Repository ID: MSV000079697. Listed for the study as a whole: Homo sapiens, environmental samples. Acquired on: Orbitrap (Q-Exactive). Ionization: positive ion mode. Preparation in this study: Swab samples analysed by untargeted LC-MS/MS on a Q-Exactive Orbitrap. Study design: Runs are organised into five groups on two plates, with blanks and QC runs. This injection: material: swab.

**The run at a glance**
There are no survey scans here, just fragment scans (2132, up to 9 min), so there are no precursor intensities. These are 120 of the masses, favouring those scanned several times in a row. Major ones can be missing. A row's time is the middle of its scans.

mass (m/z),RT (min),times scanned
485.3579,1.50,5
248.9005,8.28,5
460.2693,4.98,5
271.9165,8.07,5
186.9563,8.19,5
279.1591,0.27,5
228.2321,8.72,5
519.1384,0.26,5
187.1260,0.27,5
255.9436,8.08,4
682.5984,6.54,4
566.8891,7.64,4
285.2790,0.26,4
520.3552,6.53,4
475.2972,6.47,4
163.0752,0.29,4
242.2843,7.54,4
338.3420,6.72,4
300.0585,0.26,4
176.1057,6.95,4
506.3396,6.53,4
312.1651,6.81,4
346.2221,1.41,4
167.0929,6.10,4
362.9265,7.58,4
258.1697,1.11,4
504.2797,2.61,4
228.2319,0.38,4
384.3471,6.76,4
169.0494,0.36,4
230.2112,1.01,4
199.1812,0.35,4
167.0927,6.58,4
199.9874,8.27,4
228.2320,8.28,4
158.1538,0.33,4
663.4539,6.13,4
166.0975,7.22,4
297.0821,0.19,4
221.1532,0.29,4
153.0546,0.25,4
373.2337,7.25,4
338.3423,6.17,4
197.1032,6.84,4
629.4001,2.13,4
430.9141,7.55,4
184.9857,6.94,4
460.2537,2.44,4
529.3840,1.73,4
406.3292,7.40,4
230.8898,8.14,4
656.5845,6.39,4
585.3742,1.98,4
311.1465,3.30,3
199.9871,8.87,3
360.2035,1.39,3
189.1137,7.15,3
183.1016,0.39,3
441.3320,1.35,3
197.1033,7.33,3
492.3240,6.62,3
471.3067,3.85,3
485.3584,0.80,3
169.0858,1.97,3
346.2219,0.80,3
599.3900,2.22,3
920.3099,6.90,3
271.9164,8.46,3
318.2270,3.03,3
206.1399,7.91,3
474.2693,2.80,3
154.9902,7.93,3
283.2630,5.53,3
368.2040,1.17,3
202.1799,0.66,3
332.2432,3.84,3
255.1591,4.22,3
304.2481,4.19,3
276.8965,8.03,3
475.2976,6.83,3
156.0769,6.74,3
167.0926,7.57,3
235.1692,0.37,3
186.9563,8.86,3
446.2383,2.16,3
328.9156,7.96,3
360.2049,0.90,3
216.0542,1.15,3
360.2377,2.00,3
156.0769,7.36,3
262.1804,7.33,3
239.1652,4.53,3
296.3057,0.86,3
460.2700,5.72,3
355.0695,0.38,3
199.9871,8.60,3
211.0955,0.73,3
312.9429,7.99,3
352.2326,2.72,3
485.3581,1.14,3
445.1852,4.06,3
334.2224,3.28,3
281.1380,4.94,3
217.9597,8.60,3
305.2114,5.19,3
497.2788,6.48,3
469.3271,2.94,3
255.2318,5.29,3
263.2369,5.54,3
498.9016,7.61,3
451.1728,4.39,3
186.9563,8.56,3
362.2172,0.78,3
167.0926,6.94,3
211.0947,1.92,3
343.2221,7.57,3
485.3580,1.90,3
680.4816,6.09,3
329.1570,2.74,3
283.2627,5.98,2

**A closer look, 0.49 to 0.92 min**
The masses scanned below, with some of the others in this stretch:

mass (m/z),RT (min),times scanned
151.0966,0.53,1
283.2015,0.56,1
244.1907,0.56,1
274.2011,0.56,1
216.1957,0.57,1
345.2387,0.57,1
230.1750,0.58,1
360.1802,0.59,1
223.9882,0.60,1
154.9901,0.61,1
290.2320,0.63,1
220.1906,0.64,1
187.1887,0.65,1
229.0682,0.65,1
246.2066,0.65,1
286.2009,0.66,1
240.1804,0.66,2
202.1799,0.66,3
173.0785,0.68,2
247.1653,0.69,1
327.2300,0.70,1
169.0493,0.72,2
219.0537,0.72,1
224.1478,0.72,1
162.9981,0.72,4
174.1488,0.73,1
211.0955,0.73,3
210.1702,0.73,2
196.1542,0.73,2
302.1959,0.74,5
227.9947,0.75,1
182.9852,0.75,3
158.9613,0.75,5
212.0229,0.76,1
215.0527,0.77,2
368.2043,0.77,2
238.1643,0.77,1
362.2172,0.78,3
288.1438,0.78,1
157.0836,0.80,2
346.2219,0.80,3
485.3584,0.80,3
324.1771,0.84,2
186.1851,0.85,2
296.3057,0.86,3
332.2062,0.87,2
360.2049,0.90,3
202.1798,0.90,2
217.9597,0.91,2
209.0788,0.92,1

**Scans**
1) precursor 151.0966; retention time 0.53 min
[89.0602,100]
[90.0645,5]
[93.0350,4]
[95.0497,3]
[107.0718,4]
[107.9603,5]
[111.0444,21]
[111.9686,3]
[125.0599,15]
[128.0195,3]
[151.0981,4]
Likely formula C6H14O4 ([M+H]+, ion C6H15O4+). (p = 0.91).
Annotated peaks:
151.0981: C6H15O4+ (precursor)
89.0602: C4H9O2+ loss of C2H6O2
Possible structures for C6H14O4 [M+H]+ (probability):
Triethylene glycol, OCCOCCOCCO: 0.46
none of these: 0.54

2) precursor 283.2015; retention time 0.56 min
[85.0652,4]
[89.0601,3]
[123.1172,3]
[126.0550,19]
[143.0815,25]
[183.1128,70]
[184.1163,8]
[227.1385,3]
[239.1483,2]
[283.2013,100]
Likely formula C15H26N2O3 ([M+H]+, ion C15H27N2O3+). (p = 0.94).
Annotated peaks:
283.2013: C15H27N2O3+ (precursor)
183.1128: C9H15N2O2+ loss of C6H12O
143.0815: C6H11N2O2+ loss of C9H16O
126.0550: C6H8NO2+ loss of C9H19NO
85.0652: C5H9O+ loss of C10H18N2O2
Possible structures for C15H26N2O3 [M+H]+ (probability):
CC1(C)CC(O)CC(C)(C)N1CCN1C(=O)CCC1=O (in silico): 0.14
none of these: 0.86

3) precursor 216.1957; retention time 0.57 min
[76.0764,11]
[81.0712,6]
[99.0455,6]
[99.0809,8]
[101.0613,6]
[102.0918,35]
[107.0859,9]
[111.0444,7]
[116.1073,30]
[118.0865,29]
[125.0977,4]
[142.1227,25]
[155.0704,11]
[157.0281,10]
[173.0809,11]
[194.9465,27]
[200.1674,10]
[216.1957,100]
Likely formula C12H25NO2 ([M+H]+, ion C12H26NO2+). (p = 0.74).
Annotated peaks:
216.1957: C12H26NO2+ (precursor)
142.1227: C8H16NO+ loss of C4H10O
118.0865: C5H12NO2+ loss of C7H14
116.1073: C6H14NO+ loss of C6H12O
107.0859: C8H11+
102.0918: C5H12NO+ loss of C7H14O
99.0809: C6H11O+ loss of C6H15NO
76.0764: C3H10NO+ loss of C9H16O

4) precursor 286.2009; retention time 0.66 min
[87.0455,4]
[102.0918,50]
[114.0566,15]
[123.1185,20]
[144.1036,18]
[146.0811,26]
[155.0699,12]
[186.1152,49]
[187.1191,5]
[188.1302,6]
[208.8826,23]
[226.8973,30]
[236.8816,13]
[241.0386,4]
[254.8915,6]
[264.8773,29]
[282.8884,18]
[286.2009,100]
Best ion formula, uncertain: C15H28NO4+. Some main peaks are unassigned, so the spectrum may be mixed.

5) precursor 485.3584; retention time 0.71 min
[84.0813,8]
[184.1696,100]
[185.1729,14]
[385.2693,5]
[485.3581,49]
Best ion formula, uncertain: C26H49N2O6+. (p = 0.50).
Annotated peaks:
485.3581: C26H49N2O6+ (precursor)
385.2693: C20H37N2O5+ loss of C6H12O
184.1696: C11H22NO+
84.0813: C5H10N+
Possible structures for C26H48N2O6 [M+H]+ (probability):
CC1(C)CC(O)CC(C)(C)N1CCOC(=O)CCC(=O)OCCN1C(C)(C)CC(O)CC1(C)C (in silico): 0.16
none of these: 0.84

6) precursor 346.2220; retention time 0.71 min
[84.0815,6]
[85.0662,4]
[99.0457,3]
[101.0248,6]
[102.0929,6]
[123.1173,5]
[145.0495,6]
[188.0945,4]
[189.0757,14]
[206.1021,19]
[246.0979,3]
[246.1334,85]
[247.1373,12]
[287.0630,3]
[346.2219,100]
Likely formula C17H31NO6 ([M+H]+, ion C17H32NO6+). (p = 0.98).
Annotated peaks:
346.2219: C17H32NO6+ (precursor)
246.1334: C11H20NO5+ loss of C6H12O
206.1021: C8H16NO5+ loss of C9H16O
189.0757: C8H13O5+ loss of C9H19NO
145.0495: C6H9O4+
84.0815: C5H10N+
Possible structures for C17H31NO6 [M+H]+ (probability):
CC1(C)CC(O)CC(C)(C)N1CCOC(=O)CCC(=O)OCCO (in silico): 0.16
COC(=O)CC(OCCN1C(C)(C)CC(O)CC1(C)C)C(=O)OC: 0.05
none of these: 0.79

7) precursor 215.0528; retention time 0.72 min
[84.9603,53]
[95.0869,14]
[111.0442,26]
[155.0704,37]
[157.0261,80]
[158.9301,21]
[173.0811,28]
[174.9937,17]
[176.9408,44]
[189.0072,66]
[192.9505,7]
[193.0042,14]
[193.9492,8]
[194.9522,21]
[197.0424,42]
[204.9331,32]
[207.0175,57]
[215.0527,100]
Best ion formula, uncertain: C7H12NaO6+. May be an in-source fragment. Some main peaks are unassigned, so the spectrum may be mixed.

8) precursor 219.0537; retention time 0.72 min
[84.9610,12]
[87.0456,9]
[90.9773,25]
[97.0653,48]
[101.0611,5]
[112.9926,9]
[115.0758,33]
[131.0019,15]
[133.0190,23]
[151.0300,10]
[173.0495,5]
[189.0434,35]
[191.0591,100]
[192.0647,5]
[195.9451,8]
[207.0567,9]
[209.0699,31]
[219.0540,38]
Likely iron adduct ion: FeC5H15N4O2+. (p = 0.89)

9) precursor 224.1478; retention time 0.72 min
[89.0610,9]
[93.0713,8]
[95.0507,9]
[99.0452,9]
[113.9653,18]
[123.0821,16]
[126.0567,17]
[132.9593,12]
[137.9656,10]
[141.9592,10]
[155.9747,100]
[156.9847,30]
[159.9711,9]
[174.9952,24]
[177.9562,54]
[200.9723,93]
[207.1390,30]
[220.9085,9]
Reads as inorganic or metal-containing ion. (p = 0.80)

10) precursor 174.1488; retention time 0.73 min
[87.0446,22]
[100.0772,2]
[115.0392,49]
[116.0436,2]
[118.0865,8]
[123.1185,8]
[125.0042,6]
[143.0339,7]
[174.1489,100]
Likely formula C9H19NO2 ([M+H]+, ion C9H20NO2+).

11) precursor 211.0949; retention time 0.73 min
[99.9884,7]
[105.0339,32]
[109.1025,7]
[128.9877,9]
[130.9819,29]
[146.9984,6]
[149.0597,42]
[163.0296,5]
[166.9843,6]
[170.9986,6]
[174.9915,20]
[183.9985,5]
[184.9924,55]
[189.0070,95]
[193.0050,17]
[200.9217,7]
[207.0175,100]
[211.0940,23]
Best ion formula, uncertain: C9H16NaO4+. A better scan would help confirm this. Some main peaks are unassigned, so the spectrum may be mixed.

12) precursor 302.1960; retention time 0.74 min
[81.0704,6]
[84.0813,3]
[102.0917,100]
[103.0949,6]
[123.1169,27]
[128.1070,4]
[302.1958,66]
Tentatively CC1(C)CC(OC(=O)CCC(=O)O)CC(C)(C)N1CCO (C15H27NO5, [M+H]+). (p = 0.66).
Annotated peaks:
302.1958: C15H28NO5+ (precursor)
102.0917: C5H12NO+
81.0704: C6H9+
Possible structures for C15H27NO5 [M+H]+ (probability):
CC1(C)CC(OC(=O)CCC(=O)O)CC(C)(C)N1CCO: 0.66
CC1(C)CC(O)CC(C)(C)N1CCOC(=O)CCC(=O)O: 0.05
CCON1C(C)(C)CC(OC(=O)CCC(=O)O)CC1(C)C: 0.04
CC(O)N1C(C)(C)CC(OC(=O)CCC(=O)O)CC1(C)C: 0.03
none of these: 0.22

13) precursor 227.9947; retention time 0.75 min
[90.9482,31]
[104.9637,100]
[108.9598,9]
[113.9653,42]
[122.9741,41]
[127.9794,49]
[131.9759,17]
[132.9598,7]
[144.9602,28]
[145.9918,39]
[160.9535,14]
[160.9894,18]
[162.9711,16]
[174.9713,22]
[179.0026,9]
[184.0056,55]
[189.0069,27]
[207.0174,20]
Reads as inorganic or metal-containing ion. (p = 0.80)

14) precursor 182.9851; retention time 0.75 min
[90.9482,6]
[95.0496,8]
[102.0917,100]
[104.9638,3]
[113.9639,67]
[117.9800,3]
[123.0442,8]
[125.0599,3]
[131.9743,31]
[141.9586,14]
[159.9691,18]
Likely iron adduct ion: FeC5H7N2O2+. (p = 0.70)

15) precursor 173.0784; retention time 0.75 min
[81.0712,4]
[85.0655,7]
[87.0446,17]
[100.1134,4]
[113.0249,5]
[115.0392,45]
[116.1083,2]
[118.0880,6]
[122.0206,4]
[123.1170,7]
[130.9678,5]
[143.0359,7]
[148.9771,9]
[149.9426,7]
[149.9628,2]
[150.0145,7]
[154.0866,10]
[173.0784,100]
Best ion formula, uncertain: C6H14NaO4+. This spectrum alone may not be enough to confirm it.

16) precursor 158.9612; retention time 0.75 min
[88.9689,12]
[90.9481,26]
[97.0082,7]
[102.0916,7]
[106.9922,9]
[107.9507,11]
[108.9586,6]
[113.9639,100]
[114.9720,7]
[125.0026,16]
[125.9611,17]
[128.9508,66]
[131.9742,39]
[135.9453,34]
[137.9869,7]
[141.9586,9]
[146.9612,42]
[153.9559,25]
Reads as inorganic or metal-containing ion. (p = 0.80)

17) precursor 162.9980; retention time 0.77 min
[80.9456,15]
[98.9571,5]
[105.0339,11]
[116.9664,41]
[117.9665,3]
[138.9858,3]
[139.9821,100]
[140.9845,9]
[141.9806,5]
Reads as inorganic or metal-containing ion. (p = 0.80)

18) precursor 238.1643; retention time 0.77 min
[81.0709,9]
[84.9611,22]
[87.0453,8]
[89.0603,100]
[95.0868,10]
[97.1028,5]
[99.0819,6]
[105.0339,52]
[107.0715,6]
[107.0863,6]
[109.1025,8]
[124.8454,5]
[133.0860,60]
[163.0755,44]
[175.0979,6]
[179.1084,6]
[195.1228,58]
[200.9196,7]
Best ion formula, uncertain: C10H24NO5+. This ion alone may not settle the call. (p = 0.67).
Annotated peaks:
195.1228: C8H19O5+ loss of C2H5N
175.0979: C8H15O4+
133.0860: C6H13O3+ loss of C4H11NO2
107.0863: C8H11+
105.0339: C7H5O+
89.0603: C4H9O2+ loss of C6H15NO3
81.0709: C6H9+

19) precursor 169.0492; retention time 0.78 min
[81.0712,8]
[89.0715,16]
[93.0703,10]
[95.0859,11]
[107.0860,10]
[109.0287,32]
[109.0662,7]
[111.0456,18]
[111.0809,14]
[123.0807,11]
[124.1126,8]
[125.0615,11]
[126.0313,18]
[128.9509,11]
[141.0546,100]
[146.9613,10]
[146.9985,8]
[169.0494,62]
Likely formula C8H8O4 ([M+H]+, ion C8H9O4+). (p = 0.78).
Annotated peaks:
169.0494: C8H9O4+ (precursor)
141.0546: C7H9O3+ loss of CO
126.0313: C6H6O3+•
109.0287: C6H5O2+ loss of C2H4O2

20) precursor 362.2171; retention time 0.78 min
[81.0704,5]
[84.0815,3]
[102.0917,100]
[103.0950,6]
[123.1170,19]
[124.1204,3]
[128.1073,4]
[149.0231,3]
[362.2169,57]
Low-mass fragments fit 102.0917 C5H12NO+, 81.0704 C6H9+. Ranked ion formulas (unconfirmed): C17H32NO7+, score 0.88.

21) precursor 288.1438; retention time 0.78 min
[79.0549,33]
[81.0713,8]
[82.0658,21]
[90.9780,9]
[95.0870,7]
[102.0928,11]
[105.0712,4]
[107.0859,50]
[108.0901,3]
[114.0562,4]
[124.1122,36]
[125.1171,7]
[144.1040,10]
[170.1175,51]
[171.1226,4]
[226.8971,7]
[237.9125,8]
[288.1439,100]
Likely formula C13H21NO6 ([M+H]+, ion C13H22NO6+). (p = 0.82). Class: Carboxylic acids and derivatives. A better scan would help confirm this.
Annotated peaks:
288.1439: C13H22NO6+ (precursor)
170.1175: C9H16NO2+ loss of C4H6O4
124.1122: C8H14N+ loss of C5H8O6
114.0562: C5H8NO2+ loss of C8H14O4
107.0859: C8H11+ loss of C5H11NO6
82.0658: C5H8N+
79.0549: C6H7+

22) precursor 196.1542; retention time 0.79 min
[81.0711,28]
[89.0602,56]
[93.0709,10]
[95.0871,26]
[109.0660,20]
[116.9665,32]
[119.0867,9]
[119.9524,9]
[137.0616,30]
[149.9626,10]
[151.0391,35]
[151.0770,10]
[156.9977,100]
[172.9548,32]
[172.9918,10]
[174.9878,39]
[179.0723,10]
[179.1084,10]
Best ion formula, uncertain: C8H22NO4+. This ion alone may not settle the call. Some main peaks are unassigned, so the spectrum may be mixed.

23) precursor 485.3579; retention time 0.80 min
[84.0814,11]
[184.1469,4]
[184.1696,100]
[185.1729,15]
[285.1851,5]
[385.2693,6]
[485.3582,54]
Best ion formula, uncertain: C26H49N2O6+. (p = 0.50).
Annotated peaks:
485.3582: C26H49N2O6+ (precursor)
385.2693: C20H37N2O5+ loss of C6H12O
184.1696: C11H22NO+
84.0814: C5H10N+
Possible structures for C26H48N2O6 [M+H]+ (probability):
CC1(C)CC(O)CC(C)(C)N1CCOC(=O)CCC(=O)OCCN1C(C)(C)CC(O)CC1(C)C (in silico): 0.16
none of these: 0.84

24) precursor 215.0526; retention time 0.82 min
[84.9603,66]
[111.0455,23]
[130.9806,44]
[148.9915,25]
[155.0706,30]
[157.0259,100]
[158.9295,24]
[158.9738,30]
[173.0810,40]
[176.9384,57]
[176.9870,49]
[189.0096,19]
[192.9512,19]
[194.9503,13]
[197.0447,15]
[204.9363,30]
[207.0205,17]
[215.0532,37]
Best ion formula, uncertain: C7H12NaO6+. This spectrum alone may not be enough to confirm it. Some main peaks are unassigned, so the spectrum may be mixed.

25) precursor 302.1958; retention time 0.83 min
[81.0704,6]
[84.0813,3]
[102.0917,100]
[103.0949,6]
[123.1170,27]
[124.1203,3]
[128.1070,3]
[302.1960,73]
Tentatively CC1(C)CC(OC(=O)CCC(=O)O)CC(C)(C)N1CCO (C15H27NO5, [M+H]+). (p = 0.66).
Annotated peaks:
302.1960: C15H28NO5+ (precursor)
102.0917: C5H12NO+
81.0704: C6H9+
Possible structures for C15H27NO5 [M+H]+ (probability):
CC1(C)CC(OC(=O)CCC(=O)O)CC(C)(C)N1CCO: 0.66
CC1(C)CC(O)CC(C)(C)N1CCOC(=O)CCC(=O)O: 0.05
CCON1C(C)(C)CC(OC(=O)CCC(=O)O)CC1(C)C: 0.04
CC(O)N1C(C)(C)CC(OC(=O)CCC(=O)O)CC1(C)C: 0.03
none of these: 0.22

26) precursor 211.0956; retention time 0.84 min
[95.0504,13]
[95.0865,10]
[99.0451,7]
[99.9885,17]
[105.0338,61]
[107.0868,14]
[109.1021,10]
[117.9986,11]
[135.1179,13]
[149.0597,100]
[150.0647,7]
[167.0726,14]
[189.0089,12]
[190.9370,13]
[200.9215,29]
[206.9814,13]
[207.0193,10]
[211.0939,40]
[M+H]+ of C11H14O4; a weak lead is 2-(2-Hydroxyethoxy)ethyl benzoate, O=C(OCCOCCO)c1ccccc1 or something close to it. (p = 0.52). Class: Benzene and substituted derivatives.
Annotated peaks:
149.0597: C9H9O2+ loss of C2H6O2
109.1021: C8H13+ loss of C3H2O4
105.0338: C7H5O+ loss of C4H10O3
99.0451: C5H7O2+ loss of C6H8O2
95.0865: C7H11+ loss of C4H4O4
Possible structures for C11H14O4 [M+H]+ (probability):
2-(2-Hydroxyethoxy)ethyl benzoate, O=C(OCCOCCO)c1ccccc1: 0.42
none of these: 0.58

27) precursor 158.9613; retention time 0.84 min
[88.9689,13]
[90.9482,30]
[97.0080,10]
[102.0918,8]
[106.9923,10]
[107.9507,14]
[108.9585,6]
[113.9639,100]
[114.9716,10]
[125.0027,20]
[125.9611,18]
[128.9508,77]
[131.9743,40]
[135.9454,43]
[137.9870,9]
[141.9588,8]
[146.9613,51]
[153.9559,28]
Reads as salt cluster ion. (p = 0.80)

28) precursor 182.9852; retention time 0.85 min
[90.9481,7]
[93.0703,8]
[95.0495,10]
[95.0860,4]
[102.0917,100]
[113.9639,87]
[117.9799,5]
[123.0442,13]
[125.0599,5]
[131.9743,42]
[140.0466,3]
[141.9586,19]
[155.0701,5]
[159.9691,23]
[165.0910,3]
Likely iron adduct ion: FeC5H7N2O2+. (p = 0.70)

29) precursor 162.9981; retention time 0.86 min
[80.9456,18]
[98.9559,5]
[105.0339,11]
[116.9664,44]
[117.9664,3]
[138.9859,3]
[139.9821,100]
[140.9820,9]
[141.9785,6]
Reads as inorganic or metal-containing ion. (p = 0.80)

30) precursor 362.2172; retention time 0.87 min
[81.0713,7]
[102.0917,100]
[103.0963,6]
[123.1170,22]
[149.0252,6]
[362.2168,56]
Low-mass fragments fit 102.0917 C5H12NO+. Ranked ion formulas (unconfirmed): C17H32NO7+, score 0.70.

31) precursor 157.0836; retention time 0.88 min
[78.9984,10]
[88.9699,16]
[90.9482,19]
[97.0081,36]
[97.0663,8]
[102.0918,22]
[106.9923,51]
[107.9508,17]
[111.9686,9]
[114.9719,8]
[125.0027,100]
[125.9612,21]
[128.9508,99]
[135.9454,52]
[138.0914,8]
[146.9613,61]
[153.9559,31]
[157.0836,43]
Best ion formula, uncertain: C6H14NaO3+. This spectrum alone may not be enough to confirm it. Some main peaks are unassigned, so the spectrum may be mixed.

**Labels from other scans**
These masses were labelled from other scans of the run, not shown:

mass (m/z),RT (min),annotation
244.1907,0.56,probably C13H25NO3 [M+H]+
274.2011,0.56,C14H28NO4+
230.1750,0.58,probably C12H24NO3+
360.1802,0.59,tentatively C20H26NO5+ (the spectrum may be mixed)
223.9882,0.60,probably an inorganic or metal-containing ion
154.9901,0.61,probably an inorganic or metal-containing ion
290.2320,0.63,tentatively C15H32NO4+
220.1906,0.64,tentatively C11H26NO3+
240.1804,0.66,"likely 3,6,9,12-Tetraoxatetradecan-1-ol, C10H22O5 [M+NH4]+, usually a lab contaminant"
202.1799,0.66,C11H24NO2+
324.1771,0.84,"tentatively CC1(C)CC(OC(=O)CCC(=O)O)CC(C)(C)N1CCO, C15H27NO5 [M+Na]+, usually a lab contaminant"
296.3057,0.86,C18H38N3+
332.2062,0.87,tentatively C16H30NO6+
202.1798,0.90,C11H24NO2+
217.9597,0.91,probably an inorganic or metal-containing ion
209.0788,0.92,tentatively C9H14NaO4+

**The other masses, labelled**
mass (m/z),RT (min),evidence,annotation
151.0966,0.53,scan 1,probably C6H14O4 [M+H]+
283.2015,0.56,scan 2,probably C15H26N2O3 [M+H]+
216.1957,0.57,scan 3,probably C12H25NO2 [M+H]+
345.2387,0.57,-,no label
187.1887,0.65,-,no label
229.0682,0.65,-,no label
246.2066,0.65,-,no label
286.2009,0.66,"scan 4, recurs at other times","tentatively C15H28NO4+ (the spectrum may be mixed) (perhaps background, or a peak's tail)"
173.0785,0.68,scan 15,tentatively C6H14NaO4+
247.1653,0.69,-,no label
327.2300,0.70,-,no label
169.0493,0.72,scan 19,probably C8H8O4 [M+H]+
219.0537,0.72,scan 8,probably an iron adduct ion
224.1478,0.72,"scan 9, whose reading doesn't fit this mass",no label
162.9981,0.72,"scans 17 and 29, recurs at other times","probably an inorganic or metal-containing ion (perhaps background, or a peak's tail)"
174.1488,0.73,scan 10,probably C9H19NO2 [M+H]+
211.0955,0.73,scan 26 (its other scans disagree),"tentatively 2-(2-Hydroxyethoxy)ethyl benzoate or an isomer, C11H14O4 [M+H]+, usually a lab contaminant"
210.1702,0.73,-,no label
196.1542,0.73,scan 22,tentatively C8H22NO4+ (the spectrum may be mixed)
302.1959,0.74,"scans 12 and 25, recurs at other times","tentatively CC1(C)CC(OC(=O)CCC(=O)O)CC(C)(C)N1CCO, C15H27NO5 [M+H]+, usually a lab contaminant (perhaps background, or a peak's tail)"
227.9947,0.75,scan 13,probably an inorganic or metal-containing ion
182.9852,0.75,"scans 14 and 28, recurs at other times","probably an iron adduct ion (perhaps background, or a peak's tail)"
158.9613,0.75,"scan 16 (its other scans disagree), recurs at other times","probably an inorganic or metal-containing ion (perhaps background, or a peak's tail)"
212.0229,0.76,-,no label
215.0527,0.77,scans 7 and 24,tentatively C7H12NaO6+ (the spectrum may be mixed)
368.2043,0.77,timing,probably [M+Na]+ of the molecule that gives 346.2219 (C17H31NO6)
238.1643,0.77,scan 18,tentatively C10H24NO5+
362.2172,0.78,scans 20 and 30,no label
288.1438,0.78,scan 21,probably C13H21NO6 [M+H]+
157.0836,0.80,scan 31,tentatively C6H14NaO3+ (the spectrum may be mixed)
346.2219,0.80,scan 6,probably C17H31NO6 [M+H]+
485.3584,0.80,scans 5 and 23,tentatively C26H49N2O6+
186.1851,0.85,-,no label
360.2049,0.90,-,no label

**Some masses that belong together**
- At 0.80 min, 2 masses probably come from one molecule, C17H31NO6: 346.2219 [M+H]+ and 368.2043 [M+Na]+.